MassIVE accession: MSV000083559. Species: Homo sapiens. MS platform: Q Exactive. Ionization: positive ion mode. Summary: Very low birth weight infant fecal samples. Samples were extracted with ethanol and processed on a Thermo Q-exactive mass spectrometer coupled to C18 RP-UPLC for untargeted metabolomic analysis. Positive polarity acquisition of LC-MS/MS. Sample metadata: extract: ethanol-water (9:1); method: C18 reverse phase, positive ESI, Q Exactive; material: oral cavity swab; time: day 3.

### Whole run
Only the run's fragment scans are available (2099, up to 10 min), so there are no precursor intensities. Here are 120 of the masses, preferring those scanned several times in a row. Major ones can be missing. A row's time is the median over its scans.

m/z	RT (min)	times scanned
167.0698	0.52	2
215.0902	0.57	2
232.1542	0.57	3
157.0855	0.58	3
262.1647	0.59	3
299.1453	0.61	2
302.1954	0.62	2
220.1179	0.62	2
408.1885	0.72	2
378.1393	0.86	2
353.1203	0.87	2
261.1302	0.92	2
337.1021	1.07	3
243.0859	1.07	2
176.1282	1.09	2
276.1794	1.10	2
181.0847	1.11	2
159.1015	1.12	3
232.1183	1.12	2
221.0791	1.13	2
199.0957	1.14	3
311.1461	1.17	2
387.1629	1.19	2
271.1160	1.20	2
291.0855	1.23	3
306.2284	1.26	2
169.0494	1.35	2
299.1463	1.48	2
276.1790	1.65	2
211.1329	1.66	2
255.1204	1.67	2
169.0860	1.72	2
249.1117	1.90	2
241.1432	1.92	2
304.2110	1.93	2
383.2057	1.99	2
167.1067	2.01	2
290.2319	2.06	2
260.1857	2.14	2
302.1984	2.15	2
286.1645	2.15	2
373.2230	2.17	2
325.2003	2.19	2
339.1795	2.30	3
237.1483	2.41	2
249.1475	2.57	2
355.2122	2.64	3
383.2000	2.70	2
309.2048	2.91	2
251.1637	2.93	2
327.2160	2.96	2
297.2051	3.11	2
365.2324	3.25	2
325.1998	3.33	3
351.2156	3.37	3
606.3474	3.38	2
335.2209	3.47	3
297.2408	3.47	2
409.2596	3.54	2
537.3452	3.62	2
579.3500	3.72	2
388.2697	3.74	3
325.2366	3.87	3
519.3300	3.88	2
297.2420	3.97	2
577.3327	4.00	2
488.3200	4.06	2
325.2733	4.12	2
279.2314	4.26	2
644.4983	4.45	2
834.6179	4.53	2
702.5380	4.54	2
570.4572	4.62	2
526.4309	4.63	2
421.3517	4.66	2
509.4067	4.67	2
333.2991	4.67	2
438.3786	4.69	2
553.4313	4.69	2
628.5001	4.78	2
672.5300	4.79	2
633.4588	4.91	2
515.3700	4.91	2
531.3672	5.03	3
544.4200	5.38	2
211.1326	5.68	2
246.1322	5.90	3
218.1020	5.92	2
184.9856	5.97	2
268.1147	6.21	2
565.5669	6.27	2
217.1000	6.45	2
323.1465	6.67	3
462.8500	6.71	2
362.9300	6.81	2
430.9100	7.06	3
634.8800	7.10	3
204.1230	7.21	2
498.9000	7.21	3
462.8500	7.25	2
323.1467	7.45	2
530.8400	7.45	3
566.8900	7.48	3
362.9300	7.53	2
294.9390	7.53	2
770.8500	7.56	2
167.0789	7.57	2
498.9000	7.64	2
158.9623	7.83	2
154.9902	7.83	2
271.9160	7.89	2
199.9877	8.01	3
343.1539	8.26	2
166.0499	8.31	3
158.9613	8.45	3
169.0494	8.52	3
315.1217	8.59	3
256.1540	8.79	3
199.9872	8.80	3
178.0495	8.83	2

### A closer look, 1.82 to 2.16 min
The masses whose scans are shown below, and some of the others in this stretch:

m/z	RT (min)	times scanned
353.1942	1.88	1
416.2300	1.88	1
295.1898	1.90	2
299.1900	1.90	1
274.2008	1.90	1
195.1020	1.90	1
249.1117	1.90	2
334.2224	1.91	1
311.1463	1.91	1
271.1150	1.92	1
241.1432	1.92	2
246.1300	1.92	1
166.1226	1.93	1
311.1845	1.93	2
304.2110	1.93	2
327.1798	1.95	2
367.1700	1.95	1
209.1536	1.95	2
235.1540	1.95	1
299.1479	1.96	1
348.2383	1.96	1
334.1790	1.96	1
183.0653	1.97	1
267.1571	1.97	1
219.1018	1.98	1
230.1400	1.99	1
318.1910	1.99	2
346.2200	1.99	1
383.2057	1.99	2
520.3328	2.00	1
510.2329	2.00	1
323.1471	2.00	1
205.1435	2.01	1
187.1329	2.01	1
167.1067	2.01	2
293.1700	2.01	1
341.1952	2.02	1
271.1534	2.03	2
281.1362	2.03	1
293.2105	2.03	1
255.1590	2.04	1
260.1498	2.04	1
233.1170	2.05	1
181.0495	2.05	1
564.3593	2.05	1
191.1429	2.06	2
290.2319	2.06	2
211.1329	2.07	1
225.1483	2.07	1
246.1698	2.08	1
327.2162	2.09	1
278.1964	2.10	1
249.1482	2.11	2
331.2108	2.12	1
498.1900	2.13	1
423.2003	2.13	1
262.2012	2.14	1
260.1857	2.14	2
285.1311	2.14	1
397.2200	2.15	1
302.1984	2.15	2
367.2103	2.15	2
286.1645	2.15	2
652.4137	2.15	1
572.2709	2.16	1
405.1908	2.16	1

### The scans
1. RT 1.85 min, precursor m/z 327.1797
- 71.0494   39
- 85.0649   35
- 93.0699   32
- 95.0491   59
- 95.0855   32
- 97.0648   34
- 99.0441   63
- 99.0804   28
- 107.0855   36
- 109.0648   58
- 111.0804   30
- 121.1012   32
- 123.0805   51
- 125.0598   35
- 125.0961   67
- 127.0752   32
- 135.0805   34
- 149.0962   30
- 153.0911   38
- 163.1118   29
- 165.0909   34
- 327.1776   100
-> Tentative composition C17H27O6+. Another ion of the same compound would help confirm this.
Peak formulas, by exact mass: 71.0494 = C4H7O+ | 85.0649 = C5H9O+ | 93.0699 = C7H9+ | 95.0491 = C6H7O+ | 95.0855 = C7H11+ | 97.0648 = C6H9O+ | 99.0441 = C5H7O2+ | 99.0804 = C6H11O+ | 107.0855 = C8H11+ | 109.0648 = C7H9O+ | 111.0804 = C7H11O+ | 125.0598 = C7H9O2+ | 127.0752 = C7H11O2+ | 163.1118 = C11H15O+ (loss of C6H12O5) | 165.0909 = C10H13O2+ (loss of C7H14O4) | 327.1776 = C17H27O6+ precursor

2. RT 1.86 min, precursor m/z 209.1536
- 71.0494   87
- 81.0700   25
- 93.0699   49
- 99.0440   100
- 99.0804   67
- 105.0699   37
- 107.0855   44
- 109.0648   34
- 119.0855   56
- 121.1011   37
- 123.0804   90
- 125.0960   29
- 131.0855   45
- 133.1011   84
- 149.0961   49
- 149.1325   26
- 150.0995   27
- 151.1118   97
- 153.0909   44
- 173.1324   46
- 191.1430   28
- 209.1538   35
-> C13H21O2+; most likely C13H20O2 as [M+H]+. No structure assigned.
Candidates for C13H20O2 [M+H]+, with the chance of each: CC(=O)C=CC12OC1(C)CCCC2(C)C, p=0.05 | CC(=O)C=CC1C(C)=CC(O)CC1(C)C, p=0.05 | none of these, p=0.90
Peak formulas, by exact mass: 71.0494 = C4H7O+ (loss of C9H14O) | 81.0700 = C6H9+ (loss of C7H12O2) | 93.0699 = C7H9+ (loss of C6H12O2) | 99.0440 = C5H7O2+ (loss of C8H14) | 99.0804 = C6H11O+ (loss of C7H10O) | 105.0699 = C8H9+ (loss of C5H12O2) | 107.0855 = C8H11+ (loss of C5H10O2) | 109.0648 = C7H9O+ (loss of C6H12O) | 119.0855 = C9H11+ (loss of C4H10O2) | 131.0855 = C10H11+ | 149.1325 = C11H17+ (loss of C2H4O2) | 151.1118 = C10H15O+ (loss of C3H6O) | 173.1324 = C13H17+ (loss of 2 H2O) | 191.1430 = C13H19O+ (loss of H2O) | 209.1538 = C13H21O2+ precursor

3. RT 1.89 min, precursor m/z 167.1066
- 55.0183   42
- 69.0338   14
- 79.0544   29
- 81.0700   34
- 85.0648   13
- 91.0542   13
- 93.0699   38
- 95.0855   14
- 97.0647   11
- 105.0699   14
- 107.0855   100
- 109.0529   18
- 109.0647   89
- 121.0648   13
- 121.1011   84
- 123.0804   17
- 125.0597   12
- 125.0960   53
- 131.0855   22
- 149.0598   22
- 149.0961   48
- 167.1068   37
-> Ion formula C10H15O2+; adduct and structure open.
Peak formulas, by exact mass: 55.0183 = C3H3O+ (loss of C7H12O) | 69.0338 = C4H5O+ (loss of C6H10O) | 79.0544 = C6H7+ (loss of C4H8O2) | 81.0700 = C6H9+ (loss of C4H6O2) | 85.0648 = C5H9O+ (loss of C5H6O) | 91.0542 = C7H7+ (loss of C3H8O2) | 93.0699 = C7H9+ (loss of C3H6O2) | 95.0855 = C7H11+ (loss of C3H4O2) | 97.0647 = C6H9O+ (loss of C4H6O) | 105.0699 = C8H9+ (loss of C2H6O2) | 107.0855 = C8H11+ (loss of C2H4O2) | 109.0647 = C7H9O+ (loss of C3H6O) | 121.0648 = C8H9O+ (loss of C2H6O) | 125.0597 = C7H9O2+ (loss of C3H6) | 131.0855 = C10H11+ (loss of 2 H2O) | 167.1068 = C10H15O2+ precursor

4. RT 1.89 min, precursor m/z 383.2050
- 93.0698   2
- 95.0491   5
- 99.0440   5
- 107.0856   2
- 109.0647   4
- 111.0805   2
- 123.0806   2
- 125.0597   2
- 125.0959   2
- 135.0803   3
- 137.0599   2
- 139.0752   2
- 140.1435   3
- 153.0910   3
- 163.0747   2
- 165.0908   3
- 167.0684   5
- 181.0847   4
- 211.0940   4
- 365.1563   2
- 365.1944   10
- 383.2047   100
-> Formula candidates: C21H27N4O3+, score 0.08. Mass differences fit H2O to 365.1944. Small ions: 140.1435 C9H18N+, 107.0856 C8H11+, 93.0698 C7H9+.

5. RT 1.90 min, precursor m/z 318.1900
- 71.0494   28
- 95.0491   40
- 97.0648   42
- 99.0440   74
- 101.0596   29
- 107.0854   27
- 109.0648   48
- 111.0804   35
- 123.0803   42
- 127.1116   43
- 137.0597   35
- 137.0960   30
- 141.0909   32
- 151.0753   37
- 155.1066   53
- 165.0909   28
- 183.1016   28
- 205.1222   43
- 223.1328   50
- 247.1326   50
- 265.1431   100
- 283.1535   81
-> C15H28NO6+; most likely C15H24O6 as [M+NH4]+. No structure assigned.
Peak formulas, by exact mass: 71.0494 = C4H7O+ | 95.0491 = C6H7O+ | 97.0648 = C6H9O+ | 99.0440 = C5H7O2+ | 101.0596 = C5H9O2+ | 107.0854 = C8H11+ | 109.0648 = C7H9O+ | 111.0804 = C7H11O+ | 127.1116 = C8H15O+ (loss of C7H13NO5) | 137.0597 = C8H9O2+ | 141.0909 = C8H13O2+ (loss of C7H15NO4) | 151.0753 = C9H11O2+ | 155.1066 = C9H15O2+ (loss of C6H13NO4) | 165.0909 = C10H13O2+ | 183.1016 = C10H15O3+ (loss of C5H13NO3) | 205.1222 = C13H17O2+ | 223.1328 = C13H19O3+ | 247.1326 = C15H19O3+ | 265.1431 = C15H21O4+ (loss of 2 H2O + NH3) | 283.1535 = C15H23O5+ (loss of H2O + NH3)

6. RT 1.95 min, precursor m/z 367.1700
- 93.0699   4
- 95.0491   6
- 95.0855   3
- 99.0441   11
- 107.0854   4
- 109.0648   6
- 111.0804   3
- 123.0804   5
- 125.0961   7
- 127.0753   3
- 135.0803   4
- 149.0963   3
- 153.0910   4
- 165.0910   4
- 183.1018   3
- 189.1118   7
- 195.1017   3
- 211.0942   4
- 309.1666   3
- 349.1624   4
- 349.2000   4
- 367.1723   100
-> Tentative composition C17H28NaO7+. This scan alone may not settle the call.
Peak formulas, by exact mass: 93.0699 = C7H9+ | 95.0491 = C6H7O+ | 95.0855 = C7H11+ | 99.0441 = C5H7O2+ | 107.0854 = C8H11+ | 109.0648 = C7H9O+ | 111.0804 = C7H11O+ | 127.0753 = C7H11O2+ | 165.0910 = C10H13O2+ | 183.1018 = C10H15O3+ (loss of C7H13NaO4) | 189.1118 = C9H17O4+ (loss of C8H11NaO3) | 195.1017 = C11H15O3+ (loss of C6H13NaO4) | 211.0942 = C9H16NaO4+ (loss of C8H12O3) | 309.1666 = C15H26NaO5+ (loss of C2H2O2) | 349.1624 = C17H26NaO6+ (loss of H2O) | 367.1723 = C17H28NaO7+ precursor

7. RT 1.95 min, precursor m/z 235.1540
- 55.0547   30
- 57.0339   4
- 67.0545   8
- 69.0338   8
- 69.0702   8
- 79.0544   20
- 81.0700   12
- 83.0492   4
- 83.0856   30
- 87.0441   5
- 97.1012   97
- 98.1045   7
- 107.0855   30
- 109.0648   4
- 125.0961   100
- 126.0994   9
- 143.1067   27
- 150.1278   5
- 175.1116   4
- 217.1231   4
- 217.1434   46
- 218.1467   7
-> A weak lead: MG 8:0;O, C11H22O5, [M+H]+.
Peak formulas, by exact mass: 55.0547 = C4H7+ (loss of C7H16O5) | 67.0545 = C5H7+ | 69.0338 = C4H5O+ | 69.0702 = C5H9+ (loss of C6H14O5) | 79.0544 = C6H7+ | 81.0700 = C6H9+ | 83.0492 = C5H7O+ | 83.0856 = C6H11+ (loss of C5H12O5) | 87.0441 = C4H7O2+ (loss of C7H16O3) | 97.1012 = C7H13+ (loss of C4H10O5) | 107.0855 = C8H11+ | 143.1067 = C8H15O2+ (loss of C3H8O3) | 217.1434 = C11H21O4+ (loss of H2O)

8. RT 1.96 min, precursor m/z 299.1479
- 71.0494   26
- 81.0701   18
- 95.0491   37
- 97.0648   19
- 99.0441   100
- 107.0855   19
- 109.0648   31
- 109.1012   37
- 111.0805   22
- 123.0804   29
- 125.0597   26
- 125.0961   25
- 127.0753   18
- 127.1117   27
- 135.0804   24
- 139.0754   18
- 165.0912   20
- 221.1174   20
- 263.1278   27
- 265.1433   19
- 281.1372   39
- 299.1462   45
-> Ion formula C15H23O6+; adduct and structure open.
Peak formulas, by exact mass: 71.0494 = C4H7O+ | 81.0701 = C6H9+ | 95.0491 = C6H7O+ | 97.0648 = C6H9O+ | 99.0441 = C5H7O2+ | 107.0855 = C8H11+ (loss of C7H12O6) | 109.0648 = C7H9O+ (loss of C8H14O5) | 109.1012 = C8H13+ (loss of C7H10O6) | 111.0805 = C7H11O+ (loss of C8H12O5) | 125.0597 = C7H9O2+ (loss of C8H14O4) | 127.0753 = C7H11O2+ (loss of C8H12O4) | 127.1117 = C8H15O+ (loss of C7H8O5) | 139.0754 = C8H11O2+ (loss of C7H12O4) | 165.0912 = C10H13O2+ (loss of C5H10O4) | 221.1174 = C13H17O3+ (loss of C2H6O3) | 263.1278 = C15H19O4+ (loss of 2 H2O) | 281.1372 = C15H21O5+ (loss of H2O) | 299.1462 = C15H23O6+ precursor

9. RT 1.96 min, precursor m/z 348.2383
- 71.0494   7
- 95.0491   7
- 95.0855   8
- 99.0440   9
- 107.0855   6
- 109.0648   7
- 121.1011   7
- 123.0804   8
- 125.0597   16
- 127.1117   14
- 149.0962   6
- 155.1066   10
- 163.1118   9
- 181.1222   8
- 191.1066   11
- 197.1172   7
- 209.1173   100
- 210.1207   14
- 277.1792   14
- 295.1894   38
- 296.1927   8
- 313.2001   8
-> C17H34NO6+; most likely C17H30O6 as [M+NH4]+. No structure assigned. Some main peaks are unassigned, so the spectrum may be mixed.

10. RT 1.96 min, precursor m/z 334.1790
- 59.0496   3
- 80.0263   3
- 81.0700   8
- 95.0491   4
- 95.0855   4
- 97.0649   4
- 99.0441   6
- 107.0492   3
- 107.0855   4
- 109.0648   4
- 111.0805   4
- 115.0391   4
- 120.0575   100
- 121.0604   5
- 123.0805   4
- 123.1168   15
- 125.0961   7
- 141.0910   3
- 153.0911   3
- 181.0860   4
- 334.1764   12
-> C16H29ClNO4+; most likely C16H28ClNO4 as [M+H]+. No structure assigned. This scan alone may not settle the call.
Peak formulas, by exact mass: 81.0700 = C6H9+ | 99.0441 = C5H7O2+ | 107.0855 = C8H11+ | 109.0648 = C7H9O+ | 120.0575 = C5H11ClN+ | 123.1168 = C9H15+ | 334.1764 = C16H29ClNO4+ precursor

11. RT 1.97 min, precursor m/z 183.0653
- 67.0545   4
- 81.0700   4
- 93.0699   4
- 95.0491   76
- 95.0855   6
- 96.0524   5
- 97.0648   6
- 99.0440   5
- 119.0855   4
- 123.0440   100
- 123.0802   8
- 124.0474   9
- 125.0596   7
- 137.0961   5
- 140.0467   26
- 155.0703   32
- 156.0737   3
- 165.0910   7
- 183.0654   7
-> C9H11O4+; most likely C9H10O4 as [M+H]+. No structure assigned.
Candidates for C9H10O4 [M+H]+, with the chance of each: Syringaldehyde, COc1cc(C=O)cc(OC)c1O, p=0.29 | 5-hydroxy-2,4-dimethoxybenzaldehyde, COc1cc(OC)c(C=O)cc1O, p=0.03 | 4-hydroxy-2,5-dimethoxybenzaldehyde, COc1cc(C=O)c(OC)cc1O, p=0.03 | none of these, p=0.65
Peak formulas, by exact mass: 81.0700 = C6H9+ (loss of C3H2O4) | 95.0491 = C6H7O+ (loss of C3H4O3) | 95.0855 = C7H11+ (loss of C2O4) | 97.0648 = C6H9O+ (loss of C3H2O3) | 99.0440 = C5H7O2+ (loss of C4H4O2) | 123.0440 = C7H7O2+ (loss of C2H4O2) | 125.0596 = C7H9O2+ (loss of C2H2O2) | 155.0703 = C8H11O3+ (loss of CO) | 183.0654 = C9H11O4+ precursor

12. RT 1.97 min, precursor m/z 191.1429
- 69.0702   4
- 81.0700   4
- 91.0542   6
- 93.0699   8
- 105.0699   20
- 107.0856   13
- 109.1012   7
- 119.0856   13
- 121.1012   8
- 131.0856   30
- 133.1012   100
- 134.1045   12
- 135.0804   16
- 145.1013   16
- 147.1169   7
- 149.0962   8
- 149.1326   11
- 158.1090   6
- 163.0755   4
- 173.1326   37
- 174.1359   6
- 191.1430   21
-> Ion formula C13H19O+; adduct and structure open.
Peak formulas, by exact mass: 69.0702 = C5H9+ (loss of C8H10O) | 81.0700 = C6H9+ (loss of C7H10O) | 91.0542 = C7H7+ (loss of C6H12O) | 93.0699 = C7H9+ (loss of C6H10O) | 105.0699 = C8H9+ (loss of C5H10O) | 107.0856 = C8H11+ (loss of C5H8O) | 109.1012 = C8H13+ (loss of C5H6O) | 119.0856 = C9H11+ (loss of C4H8O) | 131.0856 = C10H11+ (loss of C3H8O) | 145.1013 = C11H13+ (loss of C2H6O) | 147.1169 = C11H15+ (loss of C2H4O) | 149.1326 = C11H17+ (loss of C2H2O) | 173.1326 = C13H17+ (loss of H2O) | 191.1430 = C13H19O+ precursor

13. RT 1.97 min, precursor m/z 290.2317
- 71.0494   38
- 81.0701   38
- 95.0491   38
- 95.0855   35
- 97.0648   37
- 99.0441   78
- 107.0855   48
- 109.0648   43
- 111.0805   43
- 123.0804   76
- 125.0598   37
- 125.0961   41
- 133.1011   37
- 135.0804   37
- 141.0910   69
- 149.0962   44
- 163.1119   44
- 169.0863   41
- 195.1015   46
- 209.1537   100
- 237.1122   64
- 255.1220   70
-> Tentative composition C15H32NO4+.
Peak formulas, by exact mass: 71.0494 = C4H7O+ | 81.0701 = C6H9+ | 95.0491 = C6H7O+ | 95.0855 = C7H11+ | 97.0648 = C6H9O+ | 99.0441 = C5H7O2+ | 107.0855 = C8H11+ | 109.0648 = C7H9O+ | 111.0805 = C7H11O+ | 125.0598 = C7H9O2+ | 141.0910 = C8H13O2+ | 209.1537 = C13H21O2+

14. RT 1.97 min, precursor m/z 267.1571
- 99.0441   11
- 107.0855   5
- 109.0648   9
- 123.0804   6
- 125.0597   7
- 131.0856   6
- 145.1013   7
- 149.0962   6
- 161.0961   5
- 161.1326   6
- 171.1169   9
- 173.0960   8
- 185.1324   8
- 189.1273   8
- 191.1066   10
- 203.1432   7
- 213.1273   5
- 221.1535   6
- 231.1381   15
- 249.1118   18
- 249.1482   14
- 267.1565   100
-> Mass differences fit H2O to 249.1482, CH2O2 to 221.1535, 3 H2O to 213.1273. Small ions: 161.1326 C12H17+, 145.1013 C11H13+, 131.0856 C10H11+, 107.0855 C8H11+.

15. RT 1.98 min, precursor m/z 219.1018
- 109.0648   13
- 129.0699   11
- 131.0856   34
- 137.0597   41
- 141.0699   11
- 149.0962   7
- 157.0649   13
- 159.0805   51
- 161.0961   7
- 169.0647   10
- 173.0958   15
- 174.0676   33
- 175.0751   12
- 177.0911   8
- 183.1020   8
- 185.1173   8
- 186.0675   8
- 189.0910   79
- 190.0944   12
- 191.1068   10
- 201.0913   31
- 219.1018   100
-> Ion formula C13H15O3+; adduct and structure open.
Peak formulas, by exact mass: 109.0648 = C7H9O+ (loss of C6H6O2) | 129.0699 = C10H9+ (loss of C3H6O3) | 131.0856 = C10H11+ (loss of C3H4O3) | 137.0597 = C8H9O2+ (loss of C5H6O) | 141.0699 = C11H9+ (loss of C2H6O3) | 157.0649 = C11H9O+ (loss of C2H6O2) | 159.0805 = C11H11O+ (loss of C2H4O2) | 161.0961 = C11H13O+ (loss of C2H2O2) | 169.0647 = C12H9O+ | 173.0958 = C12H13O+ (loss of CH2O2) | 175.0751 = C11H11O2+ (loss of C2H4O) | 177.0911 = C11H13O2+ (loss of C2H2O) | 189.0910 = C12H13O2+ (loss of CH2O) | 191.1068 = C12H15O2+ (loss of CO) | 201.0913 = C13H13O2+ (loss of H2O) | 219.1018 = C13H15O3+ precursor

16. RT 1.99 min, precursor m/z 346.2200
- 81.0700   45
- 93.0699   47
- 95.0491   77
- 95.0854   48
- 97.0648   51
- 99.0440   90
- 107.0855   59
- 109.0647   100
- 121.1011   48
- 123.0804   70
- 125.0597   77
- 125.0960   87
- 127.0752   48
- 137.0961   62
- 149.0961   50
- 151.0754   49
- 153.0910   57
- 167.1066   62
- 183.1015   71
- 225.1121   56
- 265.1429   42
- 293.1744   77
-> C17H32NO6+; most likely C17H28O6 as [M+NH4]+. No structure assigned.
Peak formulas, by exact mass: 81.0700 = C6H9+ | 93.0699 = C7H9+ | 95.0491 = C6H7O+ | 95.0854 = C7H11+ | 97.0648 = C6H9O+ | 99.0440 = C5H7O2+ | 107.0855 = C8H11+ | 109.0647 = C7H9O+ | 125.0597 = C7H9O2+ | 127.0752 = C7H11O2+ | 151.0754 = C9H11O2+ | 167.1066 = C10H15O2+ (loss of C7H17NO4) | 183.1015 = C10H15O3+ (loss of C7H17NO3) | 265.1429 = C15H21O4+ | 293.1744 = C17H25O4+ (loss of 2 H2O + NH3)

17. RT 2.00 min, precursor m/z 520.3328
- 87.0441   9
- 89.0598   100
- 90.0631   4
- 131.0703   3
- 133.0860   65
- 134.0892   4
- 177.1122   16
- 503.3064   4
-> Neutral formula C22H46O12 ([M+NH4]+); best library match undecaethylene glycol, SMILES OCCOCCOCCOCCOCCOCCOCCOCCOCCOCCOCCO.
Peak formulas, by exact mass: 87.0441 = C4H7O2+ | 89.0598 = C4H9O2+ | 131.0703 = C6H11O3+ | 177.1122 = C8H17O4+ | 503.3064 = C22H47O12+ (loss of NH3)

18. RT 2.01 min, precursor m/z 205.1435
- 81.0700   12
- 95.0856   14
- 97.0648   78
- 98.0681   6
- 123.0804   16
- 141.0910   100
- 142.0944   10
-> C10H21O4+; most likely C10H20O4 as [M+H]+. No structure assigned.
Peak formulas, by exact mass: 81.0700 = C6H9+ | 95.0856 = C7H11+ | 97.0648 = C6H9O+ | 141.0910 = C8H13O2+

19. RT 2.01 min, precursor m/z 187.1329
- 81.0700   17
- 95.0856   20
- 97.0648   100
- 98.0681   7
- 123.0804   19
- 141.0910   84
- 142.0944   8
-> Elutes with scan 18, and the two masses fit one molecule, C10H20O4, as [M+H]+ there and [M+H-H2O]+ here. That would make the ion C10H19O3+.
Candidates for C10H18O3 [M+H]+, with the chance of each: ethyl 3-(oxan-3-yl)propanoate, CCOC(=O)CCC1CCCOC1, p=0.09 | ethyl 2-(2-methyloxan-4-yl)acetate, CCOC(=O)CC1CCOC(C)C1, p=0.04 | none of these, p=0.87
Peak formulas, by exact mass: 81.0700 = C6H9+ (loss of C4H10O3) | 95.0856 = C7H11+ (loss of C3H8O3) | 97.0648 = C6H9O+ (loss of C4H10O2) | 141.0910 = C8H13O2+ (loss of C2H6O)

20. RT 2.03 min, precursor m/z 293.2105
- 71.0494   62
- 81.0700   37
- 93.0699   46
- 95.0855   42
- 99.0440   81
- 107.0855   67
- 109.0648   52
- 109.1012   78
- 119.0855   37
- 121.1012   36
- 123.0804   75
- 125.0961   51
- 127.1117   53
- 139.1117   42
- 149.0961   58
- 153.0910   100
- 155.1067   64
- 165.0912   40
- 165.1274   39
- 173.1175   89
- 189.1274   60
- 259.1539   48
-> Ion formula C18H29O3+; adduct and structure open.
Peak formulas, by exact mass: 71.0494 = C4H7O+ | 81.0700 = C6H9+ | 93.0699 = C7H9+ | 95.0855 = C7H11+ (loss of C11H18O3) | 99.0440 = C5H7O2+ (loss of C13H22O) | 107.0855 = C8H11+ (loss of C10H18O3) | 109.0648 = C7H9O+ (loss of C11H20O2) | 109.1012 = C8H13+ (loss of C10H16O3) | 119.0855 = C9H11+ (loss of C9H18O3) | 127.1117 = C8H15O+ (loss of C10H14O2) | 139.1117 = C9H15O+ (loss of C9H14O2) | 155.1067 = C9H15O2+ (loss of C9H14O) | 165.0912 = C10H13O2+ (loss of C8H16O) | 165.1274 = C11H17O+ (loss of C7H12O2) | 173.1175 = C9H17O3+ (loss of C9H12) | 189.1274 = C13H17O+ (loss of C5H12O2)

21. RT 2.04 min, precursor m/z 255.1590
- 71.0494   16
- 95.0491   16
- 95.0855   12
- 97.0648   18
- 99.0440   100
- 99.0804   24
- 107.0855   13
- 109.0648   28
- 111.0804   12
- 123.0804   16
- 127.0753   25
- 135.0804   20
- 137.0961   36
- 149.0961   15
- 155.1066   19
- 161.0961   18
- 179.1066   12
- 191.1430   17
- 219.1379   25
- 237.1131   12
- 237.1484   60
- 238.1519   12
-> Ion formula C14H23O4+; adduct and structure open.
Peak formulas, by exact mass: 71.0494 = C4H7O+ (loss of C10H16O3) | 95.0491 = C6H7O+ (loss of C8H16O3) | 95.0855 = C7H11+ (loss of C7H12O4) | 97.0648 = C6H9O+ (loss of C8H14O3) | 99.0440 = C5H7O2+ (loss of C9H16O2) | 99.0804 = C6H11O+ (loss of C8H12O3) | 107.0855 = C8H11+ (loss of C6H12O4) | 109.0648 = C7H9O+ (loss of C7H14O3) | 111.0804 = C7H11O+ (loss of C7H12O3) | 127.0753 = C7H11O2+ (loss of C7H12O2) | 155.1066 = C9H15O2+ (loss of C5H8O2) | 161.0961 = C11H13O+ | 179.1066 = C11H15O2+ (loss of C3H8O2) | 191.1430 = C13H19O+ (loss of CH2O2 + H2O) | 219.1379 = C14H19O2+ (loss of 2 H2O) | 237.1484 = C14H21O3+ (loss of H2O)

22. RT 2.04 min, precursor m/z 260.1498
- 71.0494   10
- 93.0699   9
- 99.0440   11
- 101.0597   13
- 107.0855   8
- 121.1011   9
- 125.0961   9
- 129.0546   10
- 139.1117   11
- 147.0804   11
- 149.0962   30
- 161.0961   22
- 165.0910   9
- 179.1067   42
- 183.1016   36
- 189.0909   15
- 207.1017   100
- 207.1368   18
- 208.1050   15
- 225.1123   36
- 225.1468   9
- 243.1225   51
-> C12H22NO5+; most likely C12H18O5 as [M+NH4]+. No structure assigned.
Peak formulas, by exact mass: 71.0494 = C4H7O+ (loss of C8H15NO4) | 93.0699 = C7H9+ (loss of C5H13NO5) | 99.0440 = C5H7O2+ (loss of C7H15NO3) | 101.0597 = C5H9O2+ (loss of C7H13NO3) | 107.0855 = C8H11+ (loss of C4H11NO5) | 129.0546 = C6H9O3+ (loss of C6H13NO2) | 139.1117 = C9H15O+ (loss of C3H7NO4) | 147.0804 = C10H11O+ | 161.0961 = C11H13O+ | 165.0910 = C10H13O2+ | 179.1067 = C11H15O2+ | 183.1016 = C10H15O3+ (loss of C2H7NO2) | 189.0909 = C12H13O2+ | 207.1017 = C12H15O3+ (loss of 2 H2O + NH3) | 225.1123 = C12H17O4+ (loss of H2O + NH3) | 243.1225 = C12H19O5+ (loss of NH3)

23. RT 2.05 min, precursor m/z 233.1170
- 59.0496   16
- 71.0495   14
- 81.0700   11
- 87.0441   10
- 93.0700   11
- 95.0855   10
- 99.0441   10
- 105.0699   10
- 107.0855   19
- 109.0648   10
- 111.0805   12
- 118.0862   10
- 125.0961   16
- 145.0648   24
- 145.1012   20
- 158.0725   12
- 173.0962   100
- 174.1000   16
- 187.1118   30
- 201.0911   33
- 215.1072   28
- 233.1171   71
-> Ion formula C14H17O3+; adduct and structure open.
Peak formulas, by exact mass: 59.0496 = C3H7O+ (loss of C11H10O2) | 71.0495 = C4H7O+ (loss of C10H10O2) | 81.0700 = C6H9+ (loss of C8H8O3) | 87.0441 = C4H7O2+ (loss of C10H10O) | 93.0700 = C7H9+ (loss of C7H8O3) | 95.0855 = C7H11+ (loss of C7H6O3) | 99.0441 = C5H7O2+ (loss of C9H10O) | 105.0699 = C8H9+ (loss of C6H8O3) | 107.0855 = C8H11+ (loss of C6H6O3) | 109.0648 = C7H9O+ (loss of C7H8O2) | 111.0805 = C7H11O+ (loss of C7H6O2) | 145.0648 = C10H9O+ (loss of C4H8O2) | 145.1012 = C11H13+ (loss of C3H4O3) | 173.0962 = C12H13O+ (loss of C2H4O2) | 187.1118 = C13H15O+ (loss of CH2O2) | 201.0911 = C13H13O2+ (loss of CH4O) | 215.1072 = C14H15O2+ (loss of H2O) | 233.1171 = C14H17O3+ precursor

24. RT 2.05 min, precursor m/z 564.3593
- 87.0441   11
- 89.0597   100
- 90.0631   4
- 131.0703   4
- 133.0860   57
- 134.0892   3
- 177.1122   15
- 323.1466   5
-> C24H50O13, seen as [M+NH4]+. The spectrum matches dodecaethylene glycol, OCCOCCOCCOCCOCCOCCOCCOCCOCCOCCOCCOCCO (MSI level 2).
Peak formulas, by exact mass: 87.0441 = C4H7O2+ | 89.0597 = C4H9O2+ | 131.0703 = C6H11O3+ | 177.1122 = C8H17O4+

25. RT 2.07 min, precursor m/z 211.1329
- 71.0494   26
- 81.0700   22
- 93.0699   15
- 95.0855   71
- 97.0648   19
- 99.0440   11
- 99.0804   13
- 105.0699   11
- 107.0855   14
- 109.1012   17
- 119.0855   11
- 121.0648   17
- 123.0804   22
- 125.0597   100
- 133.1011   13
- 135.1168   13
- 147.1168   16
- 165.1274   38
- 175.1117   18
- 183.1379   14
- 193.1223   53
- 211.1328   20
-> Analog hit: 5-(6-Methyl-6-hydroxyheptyl)furan-2(5H)-one | CC(C)(O)CCCCCC1C=CC(=O)O1 | [M+H-H2O]+ | delta +15.9949 | +O. That gives C12H19O3+. The link is tentative.
Peak formulas, by exact mass: 71.0494 = C4H7O+ (loss of C8H12O2) | 81.0700 = C6H9+ (loss of C6H10O3) | 93.0699 = C7H9+ (loss of C5H10O3) | 95.0855 = C7H11+ (loss of C5H8O3) | 97.0648 = C6H9O+ (loss of C6H10O2) | 99.0440 = C5H7O2+ (loss of C7H12O) | 99.0804 = C6H11O+ (loss of C6H8O2) | 105.0699 = C8H9+ (loss of C4H10O3) | 107.0855 = C8H11+ (loss of C4H8O3) | 109.1012 = C8H13+ (loss of C4H6O3) | 119.0855 = C9H11+ (loss of C3H8O3) | 121.0648 = C8H9O+ (loss of C4H10O2) | 125.0597 = C7H9O2+ (loss of C5H10O) | 135.1168 = C10H15+ (loss of C2H4O3) | 147.1168 = C11H15+ (loss of CH2O2 + H2O) | 165.1274 = C11H17O+ (loss of CH2O2) | 175.1117 = C12H15O+ (loss of 2 H2O) | 193.1223 = C12H17O2+ (loss of H2O) | 211.1328 = C12H19O3+ precursor

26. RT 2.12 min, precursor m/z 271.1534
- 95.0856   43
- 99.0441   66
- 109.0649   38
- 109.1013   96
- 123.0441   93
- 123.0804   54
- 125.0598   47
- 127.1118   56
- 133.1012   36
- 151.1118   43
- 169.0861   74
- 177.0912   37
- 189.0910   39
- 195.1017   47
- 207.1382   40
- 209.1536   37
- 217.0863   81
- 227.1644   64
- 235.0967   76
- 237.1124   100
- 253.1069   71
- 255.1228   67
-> Ion formula C14H23O5+; adduct and structure open. Another ion of the same compound would help confirm this.
Peak formulas, by exact mass: 95.0856 = C7H11+ (loss of C7H12O5) | 99.0441 = C5H7O2+ (loss of C9H16O3) | 109.0649 = C7H9O+ (loss of C7H14O4) | 109.1013 = C8H13+ (loss of C6H10O5) | 123.0441 = C7H7O2+ (loss of C7H16O3) | 125.0598 = C7H9O2+ (loss of C7H14O3) | 127.1118 = C8H15O+ (loss of C6H8O4) | 151.1118 = C10H15O+ (loss of C4H8O4) | 169.0861 = C9H13O3+ (loss of C5H10O2) | 177.0912 = C11H13O2+ | 189.0910 = C12H13O2+ | 195.1017 = C11H15O3+ (loss of C3H8O2) | 207.1382 = C13H19O2+ (loss of CH2O2 + H2O) | 209.1536 = C13H21O2+ (loss of CH2O3) | 227.1644 = C13H23O3+ (loss of CO2) | 237.1124 = C13H17O4+ | 255.1228 = C13H19O5+ (loss of CH4)

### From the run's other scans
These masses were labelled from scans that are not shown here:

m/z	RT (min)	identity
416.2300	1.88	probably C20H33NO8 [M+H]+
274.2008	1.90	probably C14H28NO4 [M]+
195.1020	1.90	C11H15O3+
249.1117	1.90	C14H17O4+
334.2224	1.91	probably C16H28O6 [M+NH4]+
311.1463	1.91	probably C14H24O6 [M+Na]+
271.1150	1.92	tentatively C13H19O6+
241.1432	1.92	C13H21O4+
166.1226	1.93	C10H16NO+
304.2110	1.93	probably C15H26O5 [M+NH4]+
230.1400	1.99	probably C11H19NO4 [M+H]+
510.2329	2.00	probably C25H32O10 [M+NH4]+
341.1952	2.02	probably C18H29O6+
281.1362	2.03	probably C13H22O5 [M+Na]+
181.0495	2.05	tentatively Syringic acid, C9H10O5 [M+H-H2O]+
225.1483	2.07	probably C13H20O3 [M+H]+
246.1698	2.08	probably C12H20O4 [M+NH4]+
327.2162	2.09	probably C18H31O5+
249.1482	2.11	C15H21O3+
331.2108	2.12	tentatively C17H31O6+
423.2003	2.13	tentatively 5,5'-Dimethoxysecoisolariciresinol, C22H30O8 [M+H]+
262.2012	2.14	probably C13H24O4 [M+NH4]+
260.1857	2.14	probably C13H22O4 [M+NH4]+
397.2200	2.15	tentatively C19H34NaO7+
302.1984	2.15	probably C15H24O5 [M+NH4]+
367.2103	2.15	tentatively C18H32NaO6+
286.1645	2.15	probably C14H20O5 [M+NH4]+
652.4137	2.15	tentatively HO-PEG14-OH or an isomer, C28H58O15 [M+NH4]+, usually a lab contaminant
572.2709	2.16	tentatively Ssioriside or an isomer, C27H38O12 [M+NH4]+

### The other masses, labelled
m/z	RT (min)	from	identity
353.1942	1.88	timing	probably [M+Na]+ of the molecule that gives 348.2383 (C17H30O6)
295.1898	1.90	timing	probably [M+H-2H2O]+ of the molecule that gives 348.2383 (C17H30O6)
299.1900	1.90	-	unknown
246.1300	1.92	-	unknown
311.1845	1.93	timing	probably [M+H-H2O]+ of the molecule that gives 346.2200 (C17H28O6)
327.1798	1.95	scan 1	tentatively C17H27O6+
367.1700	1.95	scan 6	tentatively C17H28NaO7+
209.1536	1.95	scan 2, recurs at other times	probably C13H20O2 [M+H]+ (perhaps background, or a peak's tail)
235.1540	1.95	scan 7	tentatively MG 8:0;O, C11H22O5 [M+H]+
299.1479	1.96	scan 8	C15H23O6+
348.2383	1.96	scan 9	probably C17H30O6 [M+NH4]+ (the spectrum may be mixed)
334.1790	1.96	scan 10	probably C16H28ClNO4 [M+H]+
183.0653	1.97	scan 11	probably C9H10O4 [M+H]+
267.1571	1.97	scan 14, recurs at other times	unknown (perhaps background, or a peak's tail)
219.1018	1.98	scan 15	C13H15O3+
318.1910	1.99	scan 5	probably C15H24O6 [M+NH4]+
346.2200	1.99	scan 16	probably C17H28O6 [M+NH4]+
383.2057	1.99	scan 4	unknown
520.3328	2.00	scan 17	putatively undecaethylene glycol, C22H46O12 [M+NH4]+, usually a lab contaminant
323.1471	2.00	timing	probably [M+Na]+ of the molecule that gives 318.1910 (C15H24O6)
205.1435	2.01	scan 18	probably C10H20O4 [M+H]+
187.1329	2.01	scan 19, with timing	probably [M+H-H2O]+ of the molecule that gives 205.1435 (C10H20O4)
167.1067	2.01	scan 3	C10H15O2+, in a PEG-type series, so probably a contaminant
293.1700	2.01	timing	probably [M+H-2H2O]+ of the molecule that gives 346.2200 (C17H28O6)
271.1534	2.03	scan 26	probably C14H23O5+
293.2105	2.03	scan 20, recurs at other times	C18H29O3+ (perhaps background, or a peak's tail)
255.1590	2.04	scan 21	C14H23O4+, in a PEG-type series, so probably a contaminant
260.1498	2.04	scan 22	probably C12H18O5 [M+NH4]+
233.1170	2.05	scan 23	C14H17O3+
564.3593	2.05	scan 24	putatively dodecaethylene glycol, C24H50O13 [M+NH4]+, usually a lab contaminant
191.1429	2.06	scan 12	C13H19O+
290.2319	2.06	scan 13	tentatively C15H32NO4+
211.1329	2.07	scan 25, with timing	probably [M+H-H2O]+ of the molecule that gives 246.1698 (C12H20O4)
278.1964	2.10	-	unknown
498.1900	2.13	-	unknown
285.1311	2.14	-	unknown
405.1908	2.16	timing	probably [M+H-H2O]+ of the molecule that gives 423.2003 (tentatively 5,5'-Dimethoxysecoisolariciresinol)

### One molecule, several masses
- At 1.96 min, 3 masses probably come from one molecule, C17H30O6: 348.2383 [M+NH4]+, 353.1942 [M+Na]+ and 295.1898 [M+H-2H2O]+.
- At 1.99 min, 2 masses probably come from one molecule, C15H24O6: 318.1910 [M+NH4]+ and 323.1471 [M+Na]+.
- At 1.99 min, 3 masses probably come from one molecule, C17H28O6: 346.2200 [M+NH4]+, 311.1845 [M+H-H2O]+ and 293.1700 [M+H-2H2O]+.
- At 2.01 min, 2 masses probably come from one molecule, C10H20O4: 205.1435 [M+H]+ and 187.1329 [M+H-H2O]+.
- At 2.08 min, 2 masses probably come from one molecule, C12H20O4: 246.1698 [M+NH4]+ and 211.1329 [M+H-H2O]+.
- At 2.13 min, 2 masses probably come from one molecule, tentatively 5,5'-Dimethoxysecoisolariciresinol (C22H30O8): 423.2003 [M+H]+ and 405.1908 [M+H-H2O]+.